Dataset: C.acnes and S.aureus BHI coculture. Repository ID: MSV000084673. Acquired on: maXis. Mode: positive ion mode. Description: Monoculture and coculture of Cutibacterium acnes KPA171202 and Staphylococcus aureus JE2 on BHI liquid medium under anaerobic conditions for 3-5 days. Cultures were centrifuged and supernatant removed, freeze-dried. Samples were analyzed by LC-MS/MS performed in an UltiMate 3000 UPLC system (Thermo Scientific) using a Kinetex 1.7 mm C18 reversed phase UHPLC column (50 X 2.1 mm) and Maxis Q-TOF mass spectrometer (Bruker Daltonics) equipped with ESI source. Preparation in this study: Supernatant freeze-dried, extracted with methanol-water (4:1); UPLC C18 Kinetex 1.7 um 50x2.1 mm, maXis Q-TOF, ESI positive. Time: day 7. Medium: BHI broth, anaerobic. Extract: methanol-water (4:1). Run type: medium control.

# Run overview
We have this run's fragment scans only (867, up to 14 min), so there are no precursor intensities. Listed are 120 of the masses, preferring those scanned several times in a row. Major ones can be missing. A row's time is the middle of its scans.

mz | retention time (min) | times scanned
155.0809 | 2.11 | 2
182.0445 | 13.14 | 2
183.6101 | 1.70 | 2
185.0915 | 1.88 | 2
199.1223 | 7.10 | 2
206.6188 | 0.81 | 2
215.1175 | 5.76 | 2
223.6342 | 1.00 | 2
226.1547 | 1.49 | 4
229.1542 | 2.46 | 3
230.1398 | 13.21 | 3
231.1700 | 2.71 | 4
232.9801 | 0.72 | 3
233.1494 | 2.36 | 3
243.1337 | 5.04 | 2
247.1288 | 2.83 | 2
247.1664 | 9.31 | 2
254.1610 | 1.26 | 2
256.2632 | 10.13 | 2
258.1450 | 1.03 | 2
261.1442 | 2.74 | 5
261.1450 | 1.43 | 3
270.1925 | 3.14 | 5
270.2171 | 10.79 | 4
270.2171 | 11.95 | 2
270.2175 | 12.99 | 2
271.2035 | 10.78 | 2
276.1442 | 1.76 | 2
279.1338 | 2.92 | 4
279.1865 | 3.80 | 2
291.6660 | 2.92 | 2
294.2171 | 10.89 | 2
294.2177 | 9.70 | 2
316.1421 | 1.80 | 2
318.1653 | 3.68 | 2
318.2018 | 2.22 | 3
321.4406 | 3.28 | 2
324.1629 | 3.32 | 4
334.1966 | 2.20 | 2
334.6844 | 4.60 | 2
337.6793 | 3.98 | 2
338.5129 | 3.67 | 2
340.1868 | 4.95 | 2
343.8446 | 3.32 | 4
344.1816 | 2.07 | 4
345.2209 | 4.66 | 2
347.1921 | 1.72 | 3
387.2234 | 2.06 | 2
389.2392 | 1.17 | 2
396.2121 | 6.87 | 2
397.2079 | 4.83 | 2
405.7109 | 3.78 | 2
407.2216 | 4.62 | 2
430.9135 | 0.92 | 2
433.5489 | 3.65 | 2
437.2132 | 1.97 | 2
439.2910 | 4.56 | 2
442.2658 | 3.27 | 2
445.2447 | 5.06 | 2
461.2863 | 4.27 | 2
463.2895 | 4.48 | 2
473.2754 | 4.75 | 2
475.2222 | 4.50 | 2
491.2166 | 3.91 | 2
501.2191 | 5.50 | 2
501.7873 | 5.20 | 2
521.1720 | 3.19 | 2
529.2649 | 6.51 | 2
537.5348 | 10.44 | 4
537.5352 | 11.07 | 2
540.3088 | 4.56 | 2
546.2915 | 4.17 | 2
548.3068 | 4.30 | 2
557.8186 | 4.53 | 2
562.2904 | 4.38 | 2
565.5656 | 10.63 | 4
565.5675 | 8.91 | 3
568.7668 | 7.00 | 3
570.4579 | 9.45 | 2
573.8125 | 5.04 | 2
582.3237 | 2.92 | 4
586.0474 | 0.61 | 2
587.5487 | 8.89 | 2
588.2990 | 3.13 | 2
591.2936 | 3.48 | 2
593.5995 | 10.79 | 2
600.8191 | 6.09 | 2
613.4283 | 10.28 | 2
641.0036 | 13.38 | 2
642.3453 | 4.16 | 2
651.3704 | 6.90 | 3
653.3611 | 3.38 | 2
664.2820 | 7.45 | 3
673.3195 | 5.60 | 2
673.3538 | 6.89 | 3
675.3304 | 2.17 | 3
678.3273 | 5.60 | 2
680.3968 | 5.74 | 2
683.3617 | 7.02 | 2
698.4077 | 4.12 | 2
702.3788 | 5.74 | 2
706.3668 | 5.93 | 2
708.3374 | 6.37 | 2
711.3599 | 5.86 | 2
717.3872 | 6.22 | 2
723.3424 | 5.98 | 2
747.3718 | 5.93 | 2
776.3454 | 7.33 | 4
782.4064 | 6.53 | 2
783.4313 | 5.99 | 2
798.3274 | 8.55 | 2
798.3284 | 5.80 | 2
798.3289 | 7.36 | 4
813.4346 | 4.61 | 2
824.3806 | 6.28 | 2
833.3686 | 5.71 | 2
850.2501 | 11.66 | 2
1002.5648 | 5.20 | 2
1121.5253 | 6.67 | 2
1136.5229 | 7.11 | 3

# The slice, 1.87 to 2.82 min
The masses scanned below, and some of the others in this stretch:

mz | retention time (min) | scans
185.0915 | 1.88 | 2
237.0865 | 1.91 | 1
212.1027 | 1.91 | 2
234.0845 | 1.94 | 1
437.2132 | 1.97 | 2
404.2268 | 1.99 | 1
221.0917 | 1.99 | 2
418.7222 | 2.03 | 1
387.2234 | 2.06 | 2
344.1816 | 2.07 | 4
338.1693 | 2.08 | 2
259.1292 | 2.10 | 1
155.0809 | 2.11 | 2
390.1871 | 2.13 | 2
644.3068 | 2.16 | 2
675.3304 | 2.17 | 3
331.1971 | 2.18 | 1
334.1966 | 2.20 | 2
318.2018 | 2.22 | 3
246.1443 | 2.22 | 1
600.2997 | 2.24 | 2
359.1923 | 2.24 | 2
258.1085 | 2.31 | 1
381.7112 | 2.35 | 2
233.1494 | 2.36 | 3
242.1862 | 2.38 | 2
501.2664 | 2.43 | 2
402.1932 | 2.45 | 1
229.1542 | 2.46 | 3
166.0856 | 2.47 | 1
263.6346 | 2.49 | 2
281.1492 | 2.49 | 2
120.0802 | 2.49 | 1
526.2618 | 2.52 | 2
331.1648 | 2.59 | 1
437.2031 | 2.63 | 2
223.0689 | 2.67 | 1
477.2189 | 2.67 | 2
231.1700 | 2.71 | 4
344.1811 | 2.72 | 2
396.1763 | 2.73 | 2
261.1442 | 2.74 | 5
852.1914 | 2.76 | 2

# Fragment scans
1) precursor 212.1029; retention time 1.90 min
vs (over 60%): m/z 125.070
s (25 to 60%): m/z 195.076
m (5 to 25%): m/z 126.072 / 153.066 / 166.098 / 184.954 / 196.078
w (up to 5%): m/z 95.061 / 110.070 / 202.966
Likely formula C9H13N3O3 ([M+H]+, ion C9H14N3O3+). This scan alone may not settle the call. Confidence 0.90.
Assigned peaks:
- 195.076 C9H11N2O3+ (loss of NH3)
- 153.066 C7H9N2O2+ (loss of C2H5NO)
- 125.070 C6H9N2O+ (loss of C3H5NO2)
- 110.070 C5H8N3+

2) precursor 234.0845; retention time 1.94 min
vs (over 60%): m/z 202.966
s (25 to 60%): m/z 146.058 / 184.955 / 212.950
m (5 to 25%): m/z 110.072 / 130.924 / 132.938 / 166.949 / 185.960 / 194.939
Appears at about the same time as scan 1, and the two masses fit one molecule, C9H13N3O3, as [M+H]+ there and [M+Na]+ here. Without that clue: Likely inorganic or metal-containing ion. Confidence 0.80.

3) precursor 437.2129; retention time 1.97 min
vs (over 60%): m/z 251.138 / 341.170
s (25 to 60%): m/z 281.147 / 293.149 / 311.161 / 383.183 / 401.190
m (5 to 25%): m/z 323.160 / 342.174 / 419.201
Losses from the precursor: H2O to 419.201, 2 H2O to 401.190. Formula: undetermined. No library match.

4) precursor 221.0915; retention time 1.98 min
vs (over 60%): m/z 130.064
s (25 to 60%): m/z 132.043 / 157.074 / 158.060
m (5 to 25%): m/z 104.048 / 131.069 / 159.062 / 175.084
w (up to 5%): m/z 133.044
Tentatively Oxindolylalanine, NC(CC1C(=O)Nc2ccccc21)C(=O)O (C11H12N2O3, [M+H]+). This scan alone may not settle the call. Confidence 0.51.
Possible structures for C11H12N2O3 [M+H]+ (probability):
- Oxindolylalanine, NC(CC1C(=O)Nc2ccccc21)C(=O)O, p=0.51
- 2-amino-3-(3-hydroxyindol-3-yl)propanoic acid, NC(CC1(O)C=Nc2ccccc21)C(=O)O, p=0.03
- not listed, p=0.46
Assigned peaks:
- 158.060 C10H8NO+ (loss of CH5NO2)
- 157.074 C10H9N2+ (loss of CH2O2 + H2O)
- 132.043 C8H6NO+ (loss of C3H7NO2)
- 130.064 C9H8N+ (loss of C2H5NO3)
- 104.048 C7H6N+

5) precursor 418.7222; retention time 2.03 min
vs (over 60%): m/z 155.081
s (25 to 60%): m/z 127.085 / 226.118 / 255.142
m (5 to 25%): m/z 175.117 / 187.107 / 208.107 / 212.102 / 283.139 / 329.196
By mass alone: 155.081 C7H11N2O2+. Formula: undetermined. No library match.

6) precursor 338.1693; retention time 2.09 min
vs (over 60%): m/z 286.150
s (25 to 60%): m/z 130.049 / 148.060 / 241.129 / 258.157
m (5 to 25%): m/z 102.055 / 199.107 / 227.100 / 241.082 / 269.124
By mass alone: 148.060 C5H10NO4+, 130.049 C5H8NO3+, 102.055 C4H8NO2+. Formula: undetermined. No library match.

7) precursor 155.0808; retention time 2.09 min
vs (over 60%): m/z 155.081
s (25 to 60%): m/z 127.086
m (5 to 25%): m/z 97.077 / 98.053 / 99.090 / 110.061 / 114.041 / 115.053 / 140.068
Likely Cyclo-prolylglycine, O=C1NCC(=O)N2CCCC12 or a close isomer (C7H10N2O2, [M+H]+). This scan alone may not settle the call. Confidence 0.77.
Assigned peaks:
- 155.081 C7H11N2O2+ precursor
- 127.086 C6H11N2O+ (loss of CO)
- 99.090 C5H11N2+ (loss of C2O2)

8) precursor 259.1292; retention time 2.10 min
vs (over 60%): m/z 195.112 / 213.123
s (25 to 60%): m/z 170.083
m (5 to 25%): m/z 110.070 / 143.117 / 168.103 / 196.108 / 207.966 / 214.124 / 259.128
Ion formula probably C11H19N2O5+. Confidence 0.61.
Assigned peaks:
- 259.128 C11H19N2O5+ precursor
- 213.123 C10H17N2O3+ (loss of CH2O2)
- 195.112 C10H15N2O2+ (loss of CH2O2 + H2O)
- 170.083 C11H10N2+•
- 143.117 C7H15N2O+

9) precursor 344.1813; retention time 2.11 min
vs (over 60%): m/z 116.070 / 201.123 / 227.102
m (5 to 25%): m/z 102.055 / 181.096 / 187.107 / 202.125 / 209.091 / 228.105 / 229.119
Likely formula C15H25N3O6 ([M+H]+, ion C15H26N3O6+). Confidence 0.70.
Assigned peaks:
- 227.102 C10H15N2O4+
- 209.091 C10H13N2O3+
- 201.123 C9H17N2O3+
- 187.107 C8H15N2O3+
- 181.096 C9H13N2O2+
- 116.070 C5H10NO2+
- 102.055 C4H8NO2+

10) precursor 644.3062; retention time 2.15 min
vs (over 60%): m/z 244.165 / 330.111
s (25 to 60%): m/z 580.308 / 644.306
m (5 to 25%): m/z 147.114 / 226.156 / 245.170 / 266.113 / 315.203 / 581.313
Ion formula probably C27H46N7O9S+. Confidence 0.68.
Assigned peaks:
- 644.306 C27H46N7O9S+ precursor
- 244.165 C11H22N3O3+

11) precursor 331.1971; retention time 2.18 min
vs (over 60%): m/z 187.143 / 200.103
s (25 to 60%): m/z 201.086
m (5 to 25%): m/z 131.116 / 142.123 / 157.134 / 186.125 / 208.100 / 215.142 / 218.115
Likely formula C14H26N4O5 ([M+H]+, ion C14H27N4O5+). Confidence 0.83.
Assigned peaks:
- 201.086 C8H13N2O4+
- 187.143 C9H19N2O2+
- 157.134 C8H17N2O+
- 131.116 C6H15N2O+

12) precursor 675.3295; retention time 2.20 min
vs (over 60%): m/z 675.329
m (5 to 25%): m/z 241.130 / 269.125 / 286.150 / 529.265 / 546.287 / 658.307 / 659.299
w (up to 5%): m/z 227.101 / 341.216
Likely formula C27H46N8O12 ([M+H]+, ion C27H47N8O12+). Confidence 0.84.
Possible structures for C27H46N8O12 [M+H]+ (probability):
- CC(C)CC(NC(=O)C(CCC(=O)O)NC(=O)C(N)CCCN=C(N)N)C(=O)NC(CCC(=O)O)C(=O)NC(CCC(=O)O)C(=O)O, p=0.16
- CCC(C)C(NC(=O)C(CCC(=O)O)NC(=O)C(N)CCCNC(=N)N)C(=O)NC(CCC(=O)O)C(=O)NC(CCC(=O)O)C(=O)O (in silico), p=0.05
- not listed, p=0.79
Assigned peaks:
- 675.329 C27H47N8O12+ precursor
- 659.299 C26H43N8O12+ (loss of CH4)
- 546.287 C22H40N7O9+
- 286.150 C11H20N5O4+
- 269.125 C12H13N8+
- 241.130 C12H19NO4+•
- 227.101 C10H15N2O4+

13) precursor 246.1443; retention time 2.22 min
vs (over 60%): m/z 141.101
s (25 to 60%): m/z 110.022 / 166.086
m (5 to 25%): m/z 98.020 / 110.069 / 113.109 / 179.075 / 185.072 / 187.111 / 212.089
Likely formula C10H19N3O4 ([M+H]+, ion C10H20N3O4+). Confidence 0.82.
Possible structures for C10H19N3O4 [M+H]+ (probability):
- Asn-Leu, CC(C)CC(NC(=O)C(N)CC(N)=O)C(=O)O, p=0.10
- CC(=O)NC(CCCCNCC(N)=O)C(=O)O (in silico), p=0.03
- not listed, p=0.87
Assigned peaks:
- 166.086 C9H12NO2+
- 141.101 C7H13N2O+

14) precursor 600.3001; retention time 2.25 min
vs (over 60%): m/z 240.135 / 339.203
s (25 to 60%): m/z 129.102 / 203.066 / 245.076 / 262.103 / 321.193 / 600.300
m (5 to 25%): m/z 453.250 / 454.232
By mass alone: 129.102 C6H13N2O+. Formula: undetermined. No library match.

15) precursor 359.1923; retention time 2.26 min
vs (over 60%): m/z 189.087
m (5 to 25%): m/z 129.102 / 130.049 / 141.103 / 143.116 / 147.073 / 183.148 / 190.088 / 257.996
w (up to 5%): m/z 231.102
By mass alone: 130.049 C5H8NO3+, 129.102 C6H13N2O+. Formula: undetermined. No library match.

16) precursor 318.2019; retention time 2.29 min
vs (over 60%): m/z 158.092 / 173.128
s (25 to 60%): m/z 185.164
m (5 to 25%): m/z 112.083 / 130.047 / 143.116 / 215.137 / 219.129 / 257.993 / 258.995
Likely formula C14H27N3O5 ([M+H]+, ion C14H28N3O5+). Confidence 0.71.
Possible structures for C14H27N3O5 [M+H]+ (probability):
- Ser-Leu-Val, CC(C)CC(NC(=O)C(N)CO)C(=O)NC(C(=O)O)C(C)C, p=0.09
- Val-Leu-Ser, CC(C)CC(NC(=O)C(N)C(C)C)C(=O)NC(CO)C(=O)O, p=0.09
- Leu-Val-Ser, CC(C)CC(N)C(=O)NC(C(=O)NC(CO)C(=O)O)C(C)C, p=0.06
- not listed, p=0.76
Assigned peaks:
- 185.164 C10H21N2O+
- 173.128 C8H17N2O2+
- 158.092 C6H12N3O2+
- 143.116 C7H15N2O+

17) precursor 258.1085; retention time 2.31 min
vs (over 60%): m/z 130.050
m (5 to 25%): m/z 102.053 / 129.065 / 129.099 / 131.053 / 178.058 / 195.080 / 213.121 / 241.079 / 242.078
Ion formula probably C10H16N3O5+.

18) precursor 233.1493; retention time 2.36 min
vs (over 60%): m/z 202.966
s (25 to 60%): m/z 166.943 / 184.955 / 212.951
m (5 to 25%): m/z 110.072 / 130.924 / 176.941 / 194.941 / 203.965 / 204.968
Likely inorganic or metal-containing ion. Confidence 0.80.

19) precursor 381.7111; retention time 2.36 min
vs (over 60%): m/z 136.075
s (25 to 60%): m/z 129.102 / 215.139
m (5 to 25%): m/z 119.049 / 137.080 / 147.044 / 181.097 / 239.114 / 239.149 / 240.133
By mass alone: 136.075 C8H10NO+, 129.102 C6H13N2O+. Formula: undetermined. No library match.

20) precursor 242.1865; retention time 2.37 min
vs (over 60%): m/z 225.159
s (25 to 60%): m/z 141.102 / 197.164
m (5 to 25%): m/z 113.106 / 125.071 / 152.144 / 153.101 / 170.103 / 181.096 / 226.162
Losses from the precursor: NH3 to 225.159, CH3NO to 197.164. Formula candidates: C12H24N3O2+ 0.88. If right, neutral C12H23N3O2, [M+H]+. Under C12H24N3O2+: assigned product ions: 225.159 C12H21N2O2+, 197.164 C11H21N2O+, 153.101 C8H13N2O+, 152.144 C10H18N+, 141.102 C7H13N2O+, 125.071 C6H9N2O+, 113.106 C6H13N2+. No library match.

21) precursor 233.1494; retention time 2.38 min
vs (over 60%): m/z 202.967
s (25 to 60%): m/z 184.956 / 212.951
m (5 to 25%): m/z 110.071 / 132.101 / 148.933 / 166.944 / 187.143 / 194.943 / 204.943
Likely inorganic or metal-containing ion. Confidence 0.80.

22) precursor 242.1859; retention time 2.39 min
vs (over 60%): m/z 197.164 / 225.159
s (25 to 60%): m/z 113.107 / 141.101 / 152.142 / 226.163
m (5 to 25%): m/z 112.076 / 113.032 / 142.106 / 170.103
Likely formula C12H23N3O2 ([M+H]+, ion C12H24N3O2+). Confidence 0.84.
Possible structures for C12H23N3O2 [M+H]+ (probability):
- 3-(4-aminobutyl)-6-(2-methylpropyl)piperazine-2,5-dione, CC(C)CC1NC(=O)C(CCCCN)NC1=O, p=0.25
- 3-(4-aminobutyl)-6-[(2S)-butan-2-yl]piperazine-2,5-dione, CCC(C)C1NC(=O)C(CCCCN)NC1=O (in silico), p=0.06
- not listed, p=0.69
Assigned peaks:
- 225.159 C12H21N2O2+ (loss of NH3)
- 197.164 C11H21N2O+ (loss of CH3NO)
- 152.142 C10H18N+ (loss of C2H6N2O2)
- 141.101 C7H13N2O+
- 113.107 C6H13N2+
- 112.076 C6H10NO+

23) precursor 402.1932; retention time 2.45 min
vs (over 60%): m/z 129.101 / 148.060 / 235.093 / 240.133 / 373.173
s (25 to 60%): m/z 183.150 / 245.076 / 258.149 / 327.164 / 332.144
Formula: undetermined. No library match.

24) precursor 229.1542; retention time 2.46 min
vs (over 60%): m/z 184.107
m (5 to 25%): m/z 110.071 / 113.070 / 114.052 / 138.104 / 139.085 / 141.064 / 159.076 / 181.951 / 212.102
Ion formula probably C11H21N2O3+. Possibly formed in the source. Some main peaks are unassigned, so the spectrum may be mixed.

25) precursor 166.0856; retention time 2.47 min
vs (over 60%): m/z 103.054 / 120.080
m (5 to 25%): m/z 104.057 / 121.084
Likely Phenylalanine, NC(Cc1ccccc1)C(=O)O or a close isomer (C9H11NO2, [M+H]+). Confidence 0.73.
Possible structures for C9H11NO2 [M+H]+ (probability):
- Phenylalanine, NC(Cc1ccccc1)C(=O)O, p=0.46
- not listed, p=0.54
Assigned peaks:
- 120.080 C8H10N+ (loss of CH2O2)
- 103.054 C8H7+ (loss of CH5NO2)

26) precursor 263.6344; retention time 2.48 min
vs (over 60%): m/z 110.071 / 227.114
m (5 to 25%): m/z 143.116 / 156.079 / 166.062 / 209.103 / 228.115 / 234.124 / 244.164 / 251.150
Formula: undetermined. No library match.

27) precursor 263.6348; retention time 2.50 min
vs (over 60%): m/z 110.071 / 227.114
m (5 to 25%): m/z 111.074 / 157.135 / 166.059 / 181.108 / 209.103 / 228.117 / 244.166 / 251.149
Formula: undetermined. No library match.

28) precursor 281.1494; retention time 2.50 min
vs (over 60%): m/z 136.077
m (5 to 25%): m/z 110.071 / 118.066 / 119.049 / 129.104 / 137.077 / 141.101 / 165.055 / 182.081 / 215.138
Likely formula C14H20N2O4 ([M+H]+, ion C14H21N2O4+).

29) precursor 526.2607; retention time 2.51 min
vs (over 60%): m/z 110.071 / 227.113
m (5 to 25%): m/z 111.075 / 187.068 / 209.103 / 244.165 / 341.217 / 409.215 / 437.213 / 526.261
Tentatively CC(C)CC(NC(=O)CNC(=O)C(N)CCC(=O)O)C(=O)NC(Cc1cnc[nH]1)C(=O)NC(C)C(=O)O or a related isomer (C22H35N7O8, [M+H]+). Confidence 0.52.
Possible structures for C22H35N7O8 [M+H]+ (probability):
- CC(C)CC(NC(=O)CNC(=O)C(N)CCC(=O)O)C(=O)NC(Cc1cnc[nH]1)C(=O)NC(C)C(=O)O, p=0.24
- CCC(C)C(NC(=O)CNC(=O)C(N)CCC(=O)O)C(=O)NC(Cc1cnc[nH]1)C(=O)NC(C)C(=O)O (in silico), p=0.03
- not listed, p=0.73
Assigned peaks:
- 526.261 C22H36N7O8+ precursor
- 437.213 C19H29N6O6+ (loss of C3H7NO2)
- 341.217 C16H29N4O4+
- 244.165 C11H22N3O3+
- 227.113 C9H15N4O3+
- 209.103 C9H13N4O2+
- 110.071 C5H8N3+

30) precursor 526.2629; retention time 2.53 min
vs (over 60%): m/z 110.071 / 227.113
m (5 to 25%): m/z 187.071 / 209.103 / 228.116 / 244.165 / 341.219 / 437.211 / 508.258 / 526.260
Tentatively CC(C)CC(NC(=O)CNC(=O)C(N)CCC(=O)O)C(=O)NC(Cc1cnc[nH]1)C(=O)NC(C)C(=O)O or a related isomer (C22H35N7O8, [M+H]+). Confidence 0.52. Likely class: Polypeptides.
Possible structures for C22H35N7O8 [M+H]+ (probability):
- CC(C)CC(NC(=O)CNC(=O)C(N)CCC(=O)O)C(=O)NC(Cc1cnc[nH]1)C(=O)NC(C)C(=O)O, p=0.24
- CCC(C)C(NC(=O)CNC(=O)C(N)CCC(=O)O)C(=O)NC(Cc1cnc[nH]1)C(=O)NC(C)C(=O)O (in silico), p=0.03
- not listed, p=0.73
Assigned peaks:
- 526.260 C22H36N7O8+ precursor
- 437.211 C19H29N6O6+ (loss of C3H7NO2)
- 244.165 C11H22N3O3+
- 227.113 C9H15N4O3+
- 110.071 C5H8N3+

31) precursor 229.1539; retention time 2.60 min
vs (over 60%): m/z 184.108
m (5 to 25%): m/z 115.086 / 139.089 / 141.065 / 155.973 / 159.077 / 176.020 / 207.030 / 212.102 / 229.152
By mass alone: 141.065 C6H9N2O2+, 115.086 C5H11N2O+. Formula: undetermined. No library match.

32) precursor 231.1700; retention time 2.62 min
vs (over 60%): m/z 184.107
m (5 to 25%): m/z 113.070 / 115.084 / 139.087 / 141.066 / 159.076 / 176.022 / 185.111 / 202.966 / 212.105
Likely inorganic or metal-containing ion. This scan alone may not settle the call. Confidence 0.78.

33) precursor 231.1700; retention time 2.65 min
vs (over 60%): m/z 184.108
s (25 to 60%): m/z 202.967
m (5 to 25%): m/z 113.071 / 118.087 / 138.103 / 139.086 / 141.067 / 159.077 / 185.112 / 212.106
Likely inorganic or metal-containing ion. This scan alone may not settle the call. Confidence 0.78.

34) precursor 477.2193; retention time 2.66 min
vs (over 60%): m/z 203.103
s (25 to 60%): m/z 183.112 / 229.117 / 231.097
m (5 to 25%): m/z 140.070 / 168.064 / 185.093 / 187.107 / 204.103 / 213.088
Likely formula C19H32N4O10 ([M+H]+, ion C19H33N4O10+). Confidence 0.97.
Possible structures for C19H32N4O10 [M+H]+ (probability):
- CC(C)C(NC(=O)C(CCC(=O)O)NC(=O)C(CCC(=O)O)NC(=O)C(N)C(C)O)C(=O)O (in silico), p=0.14
- not listed, p=0.86
Assigned peaks:
- 231.097 C9H15N2O5+
- 229.117 C10H17N2O4+
- 187.107 C8H15N2O3+
- 183.112 C9H15N2O2+
- 168.064 C8H10NO3+
- 140.070 C7H10NO2+

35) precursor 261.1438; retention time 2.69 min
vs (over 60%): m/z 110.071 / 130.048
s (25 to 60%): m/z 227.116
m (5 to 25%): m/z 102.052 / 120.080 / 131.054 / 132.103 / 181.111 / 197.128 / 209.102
Ion formula probably C11H21N2O5+. Possibly formed in the source.

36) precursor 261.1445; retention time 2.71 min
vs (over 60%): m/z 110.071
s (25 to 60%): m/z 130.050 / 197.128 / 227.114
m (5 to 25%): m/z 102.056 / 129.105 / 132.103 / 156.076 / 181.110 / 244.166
Ion formula probably C11H21N2O5+. This spectrum alone may not be enough to confirm it.

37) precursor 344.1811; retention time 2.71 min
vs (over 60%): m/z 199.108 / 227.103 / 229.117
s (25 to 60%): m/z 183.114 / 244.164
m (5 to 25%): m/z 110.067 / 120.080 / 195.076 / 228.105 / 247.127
Likely formula C15H25N3O6 ([M+H]+, ion C15H26N3O6+).

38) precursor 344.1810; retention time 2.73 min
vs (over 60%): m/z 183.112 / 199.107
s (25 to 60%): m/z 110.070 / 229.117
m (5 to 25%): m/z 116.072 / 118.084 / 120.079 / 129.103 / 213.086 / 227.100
Likely formula C15H25N3O6 ([M+H]+, ion C15H26N3O6+). Confidence 0.90.
Assigned peaks:
- 229.117 C10H17N2O4+
- 213.086 C9H13N2O4+
- 199.107 C9H15N2O3+
- 183.112 C9H15N2O2+
- 120.079 C8H10N+
- 110.070 C5H8N3+

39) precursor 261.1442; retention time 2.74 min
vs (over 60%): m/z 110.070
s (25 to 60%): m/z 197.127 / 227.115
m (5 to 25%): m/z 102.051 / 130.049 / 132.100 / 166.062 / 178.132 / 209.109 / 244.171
Losses from the precursor: CH2O2 + H2O to 197.127. By mass alone: 130.049 C5H8NO3+, 110.070 C5H8N3+. Formula: undetermined. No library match.

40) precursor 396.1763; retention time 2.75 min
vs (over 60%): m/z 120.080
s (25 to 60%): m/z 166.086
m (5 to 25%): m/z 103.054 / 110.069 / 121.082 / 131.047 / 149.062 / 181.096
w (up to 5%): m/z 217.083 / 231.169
Likely formula C18H25N3O7 ([M+H]+, ion C18H26N3O7+). Confidence 0.81.
Assigned peaks:
- 181.096 C9H13N2O2+
- 166.086 C9H12NO2+
- 120.080 C8H10N+
- 103.054 C8H7+

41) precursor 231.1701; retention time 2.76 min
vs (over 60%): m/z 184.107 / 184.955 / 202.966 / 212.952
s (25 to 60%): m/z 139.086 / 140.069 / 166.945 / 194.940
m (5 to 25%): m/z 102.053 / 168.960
Likely inorganic or metal-containing ion. This scan alone may not settle the call. Confidence 0.78.

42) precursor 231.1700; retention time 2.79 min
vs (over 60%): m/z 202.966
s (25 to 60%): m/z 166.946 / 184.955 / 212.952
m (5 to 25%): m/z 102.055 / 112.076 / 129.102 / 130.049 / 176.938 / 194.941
Likely inorganic or metal-containing ion. Confidence 0.80.

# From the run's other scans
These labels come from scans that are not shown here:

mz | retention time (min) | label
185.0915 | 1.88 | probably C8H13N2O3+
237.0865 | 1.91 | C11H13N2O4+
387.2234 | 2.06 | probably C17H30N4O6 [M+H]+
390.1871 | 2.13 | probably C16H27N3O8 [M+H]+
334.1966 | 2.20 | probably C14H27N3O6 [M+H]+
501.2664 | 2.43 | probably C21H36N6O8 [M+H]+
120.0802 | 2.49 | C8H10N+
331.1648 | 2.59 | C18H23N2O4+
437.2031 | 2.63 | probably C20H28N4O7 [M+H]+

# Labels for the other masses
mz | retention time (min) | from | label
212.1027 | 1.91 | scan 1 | probably C9H13N3O3 [M+H]+
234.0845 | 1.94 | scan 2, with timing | probably [M+Na]+ of the molecule that gives 212.1027 (C9H13N3O3)
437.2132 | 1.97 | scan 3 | no label
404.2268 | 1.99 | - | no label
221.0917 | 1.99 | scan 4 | tentatively Oxindolylalanine, C11H12N2O3 [M+H]+
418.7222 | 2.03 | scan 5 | no label
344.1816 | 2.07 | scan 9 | probably C15H25N3O6 [M+H]+
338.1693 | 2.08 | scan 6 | no label
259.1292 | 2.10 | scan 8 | tentatively C11H19N2O5+
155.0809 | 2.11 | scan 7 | likely Cyclo-prolylglycine or an isomer, C7H10N2O2 [M+H]+
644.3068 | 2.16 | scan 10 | tentatively C27H46N7O9S+
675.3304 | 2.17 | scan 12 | probably C27H46N8O12 [M+H]+
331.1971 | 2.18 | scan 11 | probably C14H26N4O5 [M+H]+
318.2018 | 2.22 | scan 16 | probably C14H27N3O5 [M+H]+
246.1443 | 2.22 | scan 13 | probably C10H19N3O4 [M+H]+
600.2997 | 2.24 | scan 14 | no label
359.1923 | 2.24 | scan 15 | no label
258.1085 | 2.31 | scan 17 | tentatively C10H16N3O5+
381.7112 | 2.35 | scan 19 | no label
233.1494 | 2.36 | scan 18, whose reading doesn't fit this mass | no label
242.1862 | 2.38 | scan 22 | probably C12H23N3O2 [M+H]+
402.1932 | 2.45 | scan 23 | no label
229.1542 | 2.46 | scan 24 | tentatively C11H21N2O3+ (the spectrum may be mixed)
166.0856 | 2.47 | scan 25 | likely Phenylalanine or an isomer, C9H11NO2 [M+H]+
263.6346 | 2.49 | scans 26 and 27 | no label
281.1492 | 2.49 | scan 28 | probably C14H20N2O4 [M+H]+
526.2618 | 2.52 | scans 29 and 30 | tentatively CC(C)CC(NC(=O)CNC(=O)C(N)CCC(=O)O)C(=O)NC(Cc1cnc[nH]1)C(=O)NC(C)C(=O)O or an isomer, C22H35N7O8 [M+H]+
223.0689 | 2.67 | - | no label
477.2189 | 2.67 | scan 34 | probably C19H32N4O10 [M+H]+
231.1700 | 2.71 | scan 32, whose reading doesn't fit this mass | no label
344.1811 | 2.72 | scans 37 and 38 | probably C15H25N3O6 [M+H]+
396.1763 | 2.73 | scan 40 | probably C18H25N3O7 [M+H]+
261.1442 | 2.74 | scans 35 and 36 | tentatively C11H21N2O5+
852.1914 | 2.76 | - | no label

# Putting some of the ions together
- At 1.91 min, 2 masses probably come from one molecule, C9H13N3O3: 212.1027 [M+H]+ and 234.0845 [M+Na]+.